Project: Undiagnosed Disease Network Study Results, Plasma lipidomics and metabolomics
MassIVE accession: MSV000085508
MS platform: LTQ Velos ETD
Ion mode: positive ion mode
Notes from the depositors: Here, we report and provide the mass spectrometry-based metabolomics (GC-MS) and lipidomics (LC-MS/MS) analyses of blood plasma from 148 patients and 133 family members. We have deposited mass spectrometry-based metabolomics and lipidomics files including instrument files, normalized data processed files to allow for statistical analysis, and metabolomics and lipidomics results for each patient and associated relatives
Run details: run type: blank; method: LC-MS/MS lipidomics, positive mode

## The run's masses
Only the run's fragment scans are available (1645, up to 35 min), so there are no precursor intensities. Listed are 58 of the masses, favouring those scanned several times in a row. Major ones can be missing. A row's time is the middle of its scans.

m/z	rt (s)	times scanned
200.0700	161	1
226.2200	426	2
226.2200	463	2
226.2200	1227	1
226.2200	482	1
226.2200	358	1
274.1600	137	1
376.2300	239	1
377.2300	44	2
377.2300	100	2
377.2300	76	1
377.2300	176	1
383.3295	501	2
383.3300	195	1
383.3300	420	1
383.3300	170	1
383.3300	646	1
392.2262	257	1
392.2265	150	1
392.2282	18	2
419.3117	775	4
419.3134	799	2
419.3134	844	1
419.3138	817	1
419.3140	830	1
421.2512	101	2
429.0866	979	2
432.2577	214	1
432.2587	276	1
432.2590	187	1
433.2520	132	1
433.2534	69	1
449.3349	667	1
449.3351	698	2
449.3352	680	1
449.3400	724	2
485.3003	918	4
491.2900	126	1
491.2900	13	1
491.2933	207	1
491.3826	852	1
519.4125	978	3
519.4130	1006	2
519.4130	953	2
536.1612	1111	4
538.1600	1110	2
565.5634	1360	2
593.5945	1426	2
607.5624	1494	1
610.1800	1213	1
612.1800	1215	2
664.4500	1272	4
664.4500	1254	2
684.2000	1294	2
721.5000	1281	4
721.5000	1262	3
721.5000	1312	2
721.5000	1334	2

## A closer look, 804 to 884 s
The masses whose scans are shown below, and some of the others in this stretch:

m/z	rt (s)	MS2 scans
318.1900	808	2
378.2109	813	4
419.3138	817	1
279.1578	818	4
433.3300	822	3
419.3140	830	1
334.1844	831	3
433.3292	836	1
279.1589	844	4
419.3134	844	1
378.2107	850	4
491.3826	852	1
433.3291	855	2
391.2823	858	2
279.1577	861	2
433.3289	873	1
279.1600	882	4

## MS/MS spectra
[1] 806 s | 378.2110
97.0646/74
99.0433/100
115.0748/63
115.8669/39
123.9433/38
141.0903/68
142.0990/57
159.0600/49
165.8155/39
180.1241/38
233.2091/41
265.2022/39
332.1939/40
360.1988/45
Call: Ion formula probably C17H32NO8+. A better scan would help confirm this. (p = 0.62).
Assigned peaks: 97.0646 C6H9O+; 99.0433 C5H7O2+; 115.0748 C6H11O2+; 141.0903 C8H13O2+; 180.1241 C7H18NO4+; 265.2022 C13H29O5+; 360.1988 C17H30NO7+

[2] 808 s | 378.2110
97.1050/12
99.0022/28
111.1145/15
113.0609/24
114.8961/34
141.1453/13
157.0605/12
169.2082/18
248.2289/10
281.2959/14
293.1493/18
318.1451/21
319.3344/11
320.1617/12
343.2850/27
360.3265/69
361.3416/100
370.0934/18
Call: Ion formula probably C17H32NO8+. A better scan would help confirm this. Much of the strong signal is not assigned to this ion.

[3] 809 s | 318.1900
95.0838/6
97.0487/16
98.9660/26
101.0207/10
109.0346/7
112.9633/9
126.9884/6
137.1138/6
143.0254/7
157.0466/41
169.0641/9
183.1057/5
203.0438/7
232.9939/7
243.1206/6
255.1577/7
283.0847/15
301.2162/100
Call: Ion formula C15H28NO6+; adduct and structure open. A better scan would help confirm this. Much of the strong signal is not assigned to this ion.

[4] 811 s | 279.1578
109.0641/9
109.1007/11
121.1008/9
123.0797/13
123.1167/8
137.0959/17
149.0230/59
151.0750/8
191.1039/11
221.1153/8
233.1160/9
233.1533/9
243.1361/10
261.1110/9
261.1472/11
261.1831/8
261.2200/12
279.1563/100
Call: C16H23O4+; most likely C16H22O4 as [M+H]+. No structure assigned. (p = 1.00).
Ranked candidates for C16H22O4 [M+H]+: Dibutyl phthalate, CCCCOC(=O)c1ccccc1C(=O)OCCCC (0.22); Octyl hydrogen phthalate, CCCCCCCCOC(=O)c1ccccc1C(=O)O (0.04); not listed (0.74)
Assigned peaks: 109.0641 C7H9O+; 109.1007 C8H13+; 121.1008 C9H13+; 123.0797 C8H11O+; 123.1167 C9H15+; 137.0959 C9H13O+; 149.0230 C8H5O3+; 151.0750 C9H11O2+; 233.1160 C14H17O3+; 233.1533 C15H21O2+; 243.1361 C16H19O2+; 261.1472 C16H21O3+; 279.1563 C16H23O4+ precursor

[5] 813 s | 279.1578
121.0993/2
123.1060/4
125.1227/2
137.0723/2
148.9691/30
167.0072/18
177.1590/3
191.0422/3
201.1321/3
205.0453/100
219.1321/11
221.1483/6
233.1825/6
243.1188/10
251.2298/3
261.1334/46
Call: Ion formula C16H23O4+; adduct and structure open. A better scan would help confirm this. Much of the strong signal is not assigned to this ion.

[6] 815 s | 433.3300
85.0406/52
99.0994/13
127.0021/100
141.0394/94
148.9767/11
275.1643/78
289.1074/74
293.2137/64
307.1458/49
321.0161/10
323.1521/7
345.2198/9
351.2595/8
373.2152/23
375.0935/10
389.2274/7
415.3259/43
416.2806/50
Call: Ion formula probably C27H45O4+. Much of the strong signal is not assigned to this ion.

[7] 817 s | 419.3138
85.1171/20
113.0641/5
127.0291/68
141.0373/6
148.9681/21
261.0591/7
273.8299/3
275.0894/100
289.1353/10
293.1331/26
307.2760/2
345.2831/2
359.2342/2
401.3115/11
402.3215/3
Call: Ion formula C26H43O4+; adduct and structure open. A better scan would help confirm this. Much of the strong signal is not assigned to this ion.

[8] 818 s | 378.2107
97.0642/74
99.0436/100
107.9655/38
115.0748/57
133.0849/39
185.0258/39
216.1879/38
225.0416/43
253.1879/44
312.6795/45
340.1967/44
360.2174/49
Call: Ion formula probably C17H32NO8+. A better scan would help confirm this. (p = 0.72).
Assigned peaks: 97.0642 C6H9O+; 99.0436 C5H7O2+; 115.0748 C6H11O2+; 133.0849 C6H13O3+; 216.1879 C16H24+•; 340.1967 C14H30NO8+

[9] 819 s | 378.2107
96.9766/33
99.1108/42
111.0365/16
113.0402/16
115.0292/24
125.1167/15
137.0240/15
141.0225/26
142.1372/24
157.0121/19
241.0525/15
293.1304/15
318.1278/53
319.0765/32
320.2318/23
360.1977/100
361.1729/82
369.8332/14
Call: Ion formula probably C17H32NO8+. A better scan would help confirm this. Much of the strong signal is not assigned to this ion.

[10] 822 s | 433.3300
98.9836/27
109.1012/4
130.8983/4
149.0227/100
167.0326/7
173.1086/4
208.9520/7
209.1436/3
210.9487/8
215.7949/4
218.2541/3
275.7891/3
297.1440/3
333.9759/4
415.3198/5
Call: Ion formula probably C27H45O4+. (p = 0.58).
Ranked candidates for C27H44O4 [M+H]+: 2-O-decyl 1-O-nonyl benzene-1,2-dicarboxylate, CCCCCCCCCCOC(=O)c1ccccc1C(=O)OCCCCCCCCC (0.16); not listed (0.84)
Assigned peaks: 149.0227 C8H5O3+; 167.0326 C8H7O4+; 415.3198 C27H43O3+

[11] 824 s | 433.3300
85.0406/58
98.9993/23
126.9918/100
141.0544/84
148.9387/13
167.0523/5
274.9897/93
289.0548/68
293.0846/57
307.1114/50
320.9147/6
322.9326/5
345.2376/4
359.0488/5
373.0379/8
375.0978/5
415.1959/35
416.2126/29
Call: Ion formula probably C27H45O4+. A better scan would help confirm this. Much of the strong signal is not assigned to this ion.

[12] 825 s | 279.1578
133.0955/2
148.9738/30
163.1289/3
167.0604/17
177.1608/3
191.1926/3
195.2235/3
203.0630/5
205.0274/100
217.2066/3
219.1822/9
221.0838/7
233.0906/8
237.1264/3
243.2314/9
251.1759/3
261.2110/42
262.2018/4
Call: Ion formula C16H23O4+; adduct and structure open. A better scan would help confirm this. Much of the strong signal is not assigned to this ion.

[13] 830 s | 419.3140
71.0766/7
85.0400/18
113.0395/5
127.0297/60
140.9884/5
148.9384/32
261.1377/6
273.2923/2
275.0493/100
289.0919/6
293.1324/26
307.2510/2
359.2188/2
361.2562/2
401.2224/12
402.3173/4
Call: Ion formula C26H43O4+; adduct and structure open. A better scan would help confirm this. Much of the strong signal is not assigned to this ion.

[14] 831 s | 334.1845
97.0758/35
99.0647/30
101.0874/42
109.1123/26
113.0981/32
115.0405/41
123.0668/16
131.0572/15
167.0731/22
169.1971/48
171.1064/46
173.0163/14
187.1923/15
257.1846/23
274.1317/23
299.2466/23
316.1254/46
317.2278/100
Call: Low-mass fragments fit 97.0758 C5H9N2+. No confident formula. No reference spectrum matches.

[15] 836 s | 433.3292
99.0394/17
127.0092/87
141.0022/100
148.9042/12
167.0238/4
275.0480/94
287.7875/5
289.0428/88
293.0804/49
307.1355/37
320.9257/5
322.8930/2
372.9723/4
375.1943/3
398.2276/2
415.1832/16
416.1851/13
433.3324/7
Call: Ion formula probably C27H45O4+. A better scan would help confirm this. Much of the strong signal is not assigned to this ion.

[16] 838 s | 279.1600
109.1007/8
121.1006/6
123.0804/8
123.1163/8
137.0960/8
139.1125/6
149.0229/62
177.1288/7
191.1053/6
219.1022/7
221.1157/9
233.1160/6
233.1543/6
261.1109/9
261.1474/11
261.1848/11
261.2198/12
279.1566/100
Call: C16H23O4+; most likely C16H22O4 as [M+H]+. No structure assigned. (p = 0.88).
Assigned peaks: 109.1007 C8H13+; 121.1006 C9H13+; 123.0804 C8H11O+; 123.1163 C9H15+; 137.0960 C9H13O+; 139.1125 C9H15O+; 149.0229 C8H5O3+; 191.1053 C12H15O2+; 219.1022 C13H15O3+; 221.1157 C13H17O3+; 233.1160 C14H17O3+; 233.1543 C15H21O2+; 261.1474 C16H21O3+; 279.1566 C16H23O4+ precursor

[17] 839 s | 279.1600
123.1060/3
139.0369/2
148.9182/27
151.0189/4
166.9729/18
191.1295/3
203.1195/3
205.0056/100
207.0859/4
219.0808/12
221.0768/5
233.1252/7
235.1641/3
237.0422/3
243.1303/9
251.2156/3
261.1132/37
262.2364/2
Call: Ion formula probably C16H23O4+. A better scan would help confirm this. Much of the strong signal is not assigned to this ion.

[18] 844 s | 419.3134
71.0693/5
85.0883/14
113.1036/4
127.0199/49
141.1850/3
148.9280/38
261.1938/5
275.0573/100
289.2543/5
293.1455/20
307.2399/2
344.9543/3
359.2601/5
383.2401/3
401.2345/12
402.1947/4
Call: Ion formula probably C26H43O4+. A better scan would help confirm this. Much of the strong signal is not assigned to this ion.

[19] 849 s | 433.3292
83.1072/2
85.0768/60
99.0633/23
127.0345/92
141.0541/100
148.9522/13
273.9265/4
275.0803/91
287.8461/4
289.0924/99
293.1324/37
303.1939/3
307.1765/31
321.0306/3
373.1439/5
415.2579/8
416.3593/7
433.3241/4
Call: Ion formula probably C27H45O4+. A better scan would help confirm this. Much of the strong signal is not assigned to this ion.

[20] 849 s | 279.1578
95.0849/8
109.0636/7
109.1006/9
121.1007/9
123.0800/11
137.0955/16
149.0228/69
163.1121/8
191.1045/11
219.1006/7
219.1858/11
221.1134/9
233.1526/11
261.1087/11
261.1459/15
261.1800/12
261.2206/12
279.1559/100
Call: C16H23O4+; most likely C16H22O4 as [M+H]+. No structure assigned. (p = 0.85).
Ranked candidates for C16H22O4 [M+H]+: Dibutyl phthalate, CCCCOC(=O)c1ccccc1C(=O)OCCCC (0.16); not listed (0.84)
Assigned peaks: 95.0849 C7H11+; 109.0636 C7H9O+; 109.1006 C8H13+; 121.1007 C9H13+; 123.0800 C8H11O+; 137.0955 C9H13O+; 149.0228 C8H5O3+; 163.1121 C11H15O+; 219.1006 C13H15O3+; 233.1526 C15H21O2+; 279.1559 C16H23O4+ precursor

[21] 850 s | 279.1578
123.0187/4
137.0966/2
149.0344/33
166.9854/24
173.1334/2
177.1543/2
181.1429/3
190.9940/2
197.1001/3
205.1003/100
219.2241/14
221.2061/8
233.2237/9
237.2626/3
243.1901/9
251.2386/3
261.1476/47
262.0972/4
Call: Ion formula C16H23O4+; adduct and structure open. A better scan would help confirm this.

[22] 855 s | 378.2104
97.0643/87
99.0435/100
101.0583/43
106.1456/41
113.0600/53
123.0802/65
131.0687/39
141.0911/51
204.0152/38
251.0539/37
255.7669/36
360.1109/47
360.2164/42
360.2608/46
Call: Ion formula probably C17H32NO8+. This spectrum alone may not be enough to confirm it. (p = 0.54).
Assigned peaks: 97.0643 C6H9O+; 99.0435 C5H7O2+; 113.0600 C6H9O2+; 123.0802 C8H11O+; 141.0911 C8H13O2+; 204.0152 C6H6NO7+

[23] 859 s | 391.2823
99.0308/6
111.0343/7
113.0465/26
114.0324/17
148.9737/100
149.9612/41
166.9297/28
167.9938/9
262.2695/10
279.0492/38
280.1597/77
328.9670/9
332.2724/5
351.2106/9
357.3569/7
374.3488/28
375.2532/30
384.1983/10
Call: Ion formula probably C24H39O4+. A better scan would help confirm this. Much of the strong signal is not assigned to this ion.

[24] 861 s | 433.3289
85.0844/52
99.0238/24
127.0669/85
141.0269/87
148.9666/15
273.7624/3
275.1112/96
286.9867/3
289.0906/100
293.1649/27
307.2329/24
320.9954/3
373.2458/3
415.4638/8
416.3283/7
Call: Ion formula probably C27H45O4+. A better scan would help confirm this. Much of the strong signal is not assigned to this ion.

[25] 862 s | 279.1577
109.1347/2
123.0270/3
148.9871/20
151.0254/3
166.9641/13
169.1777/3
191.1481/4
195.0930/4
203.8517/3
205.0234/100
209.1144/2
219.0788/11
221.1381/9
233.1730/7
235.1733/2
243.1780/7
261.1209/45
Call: Ion formula C16H23O4+; adduct and structure open. A better scan would help confirm this. Much of the strong signal is not assigned to this ion.

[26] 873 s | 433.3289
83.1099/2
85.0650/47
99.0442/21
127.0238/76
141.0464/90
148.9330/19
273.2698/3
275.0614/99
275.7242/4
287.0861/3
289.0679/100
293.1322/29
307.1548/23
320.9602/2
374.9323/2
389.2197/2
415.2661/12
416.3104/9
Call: Ion formula probably C27H45O4+. A better scan would help confirm this. Much of the strong signal is not assigned to this ion.

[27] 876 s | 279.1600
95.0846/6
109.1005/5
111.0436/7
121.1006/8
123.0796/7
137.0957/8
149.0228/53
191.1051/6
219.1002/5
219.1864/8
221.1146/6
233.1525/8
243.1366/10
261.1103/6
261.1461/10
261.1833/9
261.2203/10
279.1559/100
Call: C16H23O4+; most likely C16H22O4 as [M+H]+. No structure assigned. (p = 0.85). Class: Benzene and substituted derivatives.
Assigned peaks: 95.0846 C7H11+; 109.1005 C8H13+; 111.0436 C6H7O2+; 121.1006 C9H13+; 123.0796 C8H11O+; 137.0957 C9H13O+; 149.0228 C8H5O3+; 219.1002 C13H15O3+; 233.1525 C15H21O2+; 243.1366 C16H19O2+; 279.1559 C16H23O4+ precursor

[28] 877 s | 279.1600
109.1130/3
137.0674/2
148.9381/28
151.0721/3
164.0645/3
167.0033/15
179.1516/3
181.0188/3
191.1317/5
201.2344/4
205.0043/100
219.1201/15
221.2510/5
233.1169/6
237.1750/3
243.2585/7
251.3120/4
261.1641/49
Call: Ion formula probably C16H23O4+. A better scan would help confirm this. Much of the strong signal is not assigned to this ion.

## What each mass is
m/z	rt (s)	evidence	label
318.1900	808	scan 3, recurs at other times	probably C15H28NO6+ (the spectrum may be mixed) (perhaps background, or a peak's tail)
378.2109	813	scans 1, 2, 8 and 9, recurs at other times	tentatively C17H32NO8+ (perhaps background, or a peak's tail)
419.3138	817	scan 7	probably C26H43O4+ (the spectrum may be mixed)
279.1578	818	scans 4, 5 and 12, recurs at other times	probably C16H22O4 [M+H]+ (perhaps background, or a peak's tail)
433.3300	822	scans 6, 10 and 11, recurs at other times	tentatively C27H45O4+ (the spectrum may be mixed) (perhaps background, or a peak's tail)
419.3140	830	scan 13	probably C26H43O4+ (the spectrum may be mixed)
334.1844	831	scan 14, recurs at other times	unknown (perhaps background, or a peak's tail)
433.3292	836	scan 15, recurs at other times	tentatively C27H45O4+ (the spectrum may be mixed) (perhaps background, or a peak's tail)
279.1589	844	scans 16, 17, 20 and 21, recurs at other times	probably C16H22O4 [M+H]+ (perhaps background, or a peak's tail)
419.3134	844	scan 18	tentatively C26H43O4+ (the spectrum may be mixed)
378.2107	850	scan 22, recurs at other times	tentatively C17H32NO8+ (perhaps background, or a peak's tail)
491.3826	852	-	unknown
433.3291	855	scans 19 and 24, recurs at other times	tentatively C27H45O4+ (the spectrum may be mixed) (perhaps background, or a peak's tail)
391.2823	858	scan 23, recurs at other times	tentatively C24H39O4+ (the spectrum may be mixed) (perhaps background, or a peak's tail)
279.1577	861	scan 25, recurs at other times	probably C16H23O4+ (the spectrum may be mixed) (perhaps background, or a peak's tail)
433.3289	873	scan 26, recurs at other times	tentatively C27H45O4+ (the spectrum may be mixed) (perhaps background, or a peak's tail)
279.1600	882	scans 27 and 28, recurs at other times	probably C16H22O4 [M+H]+ (perhaps background, or a peak's tail)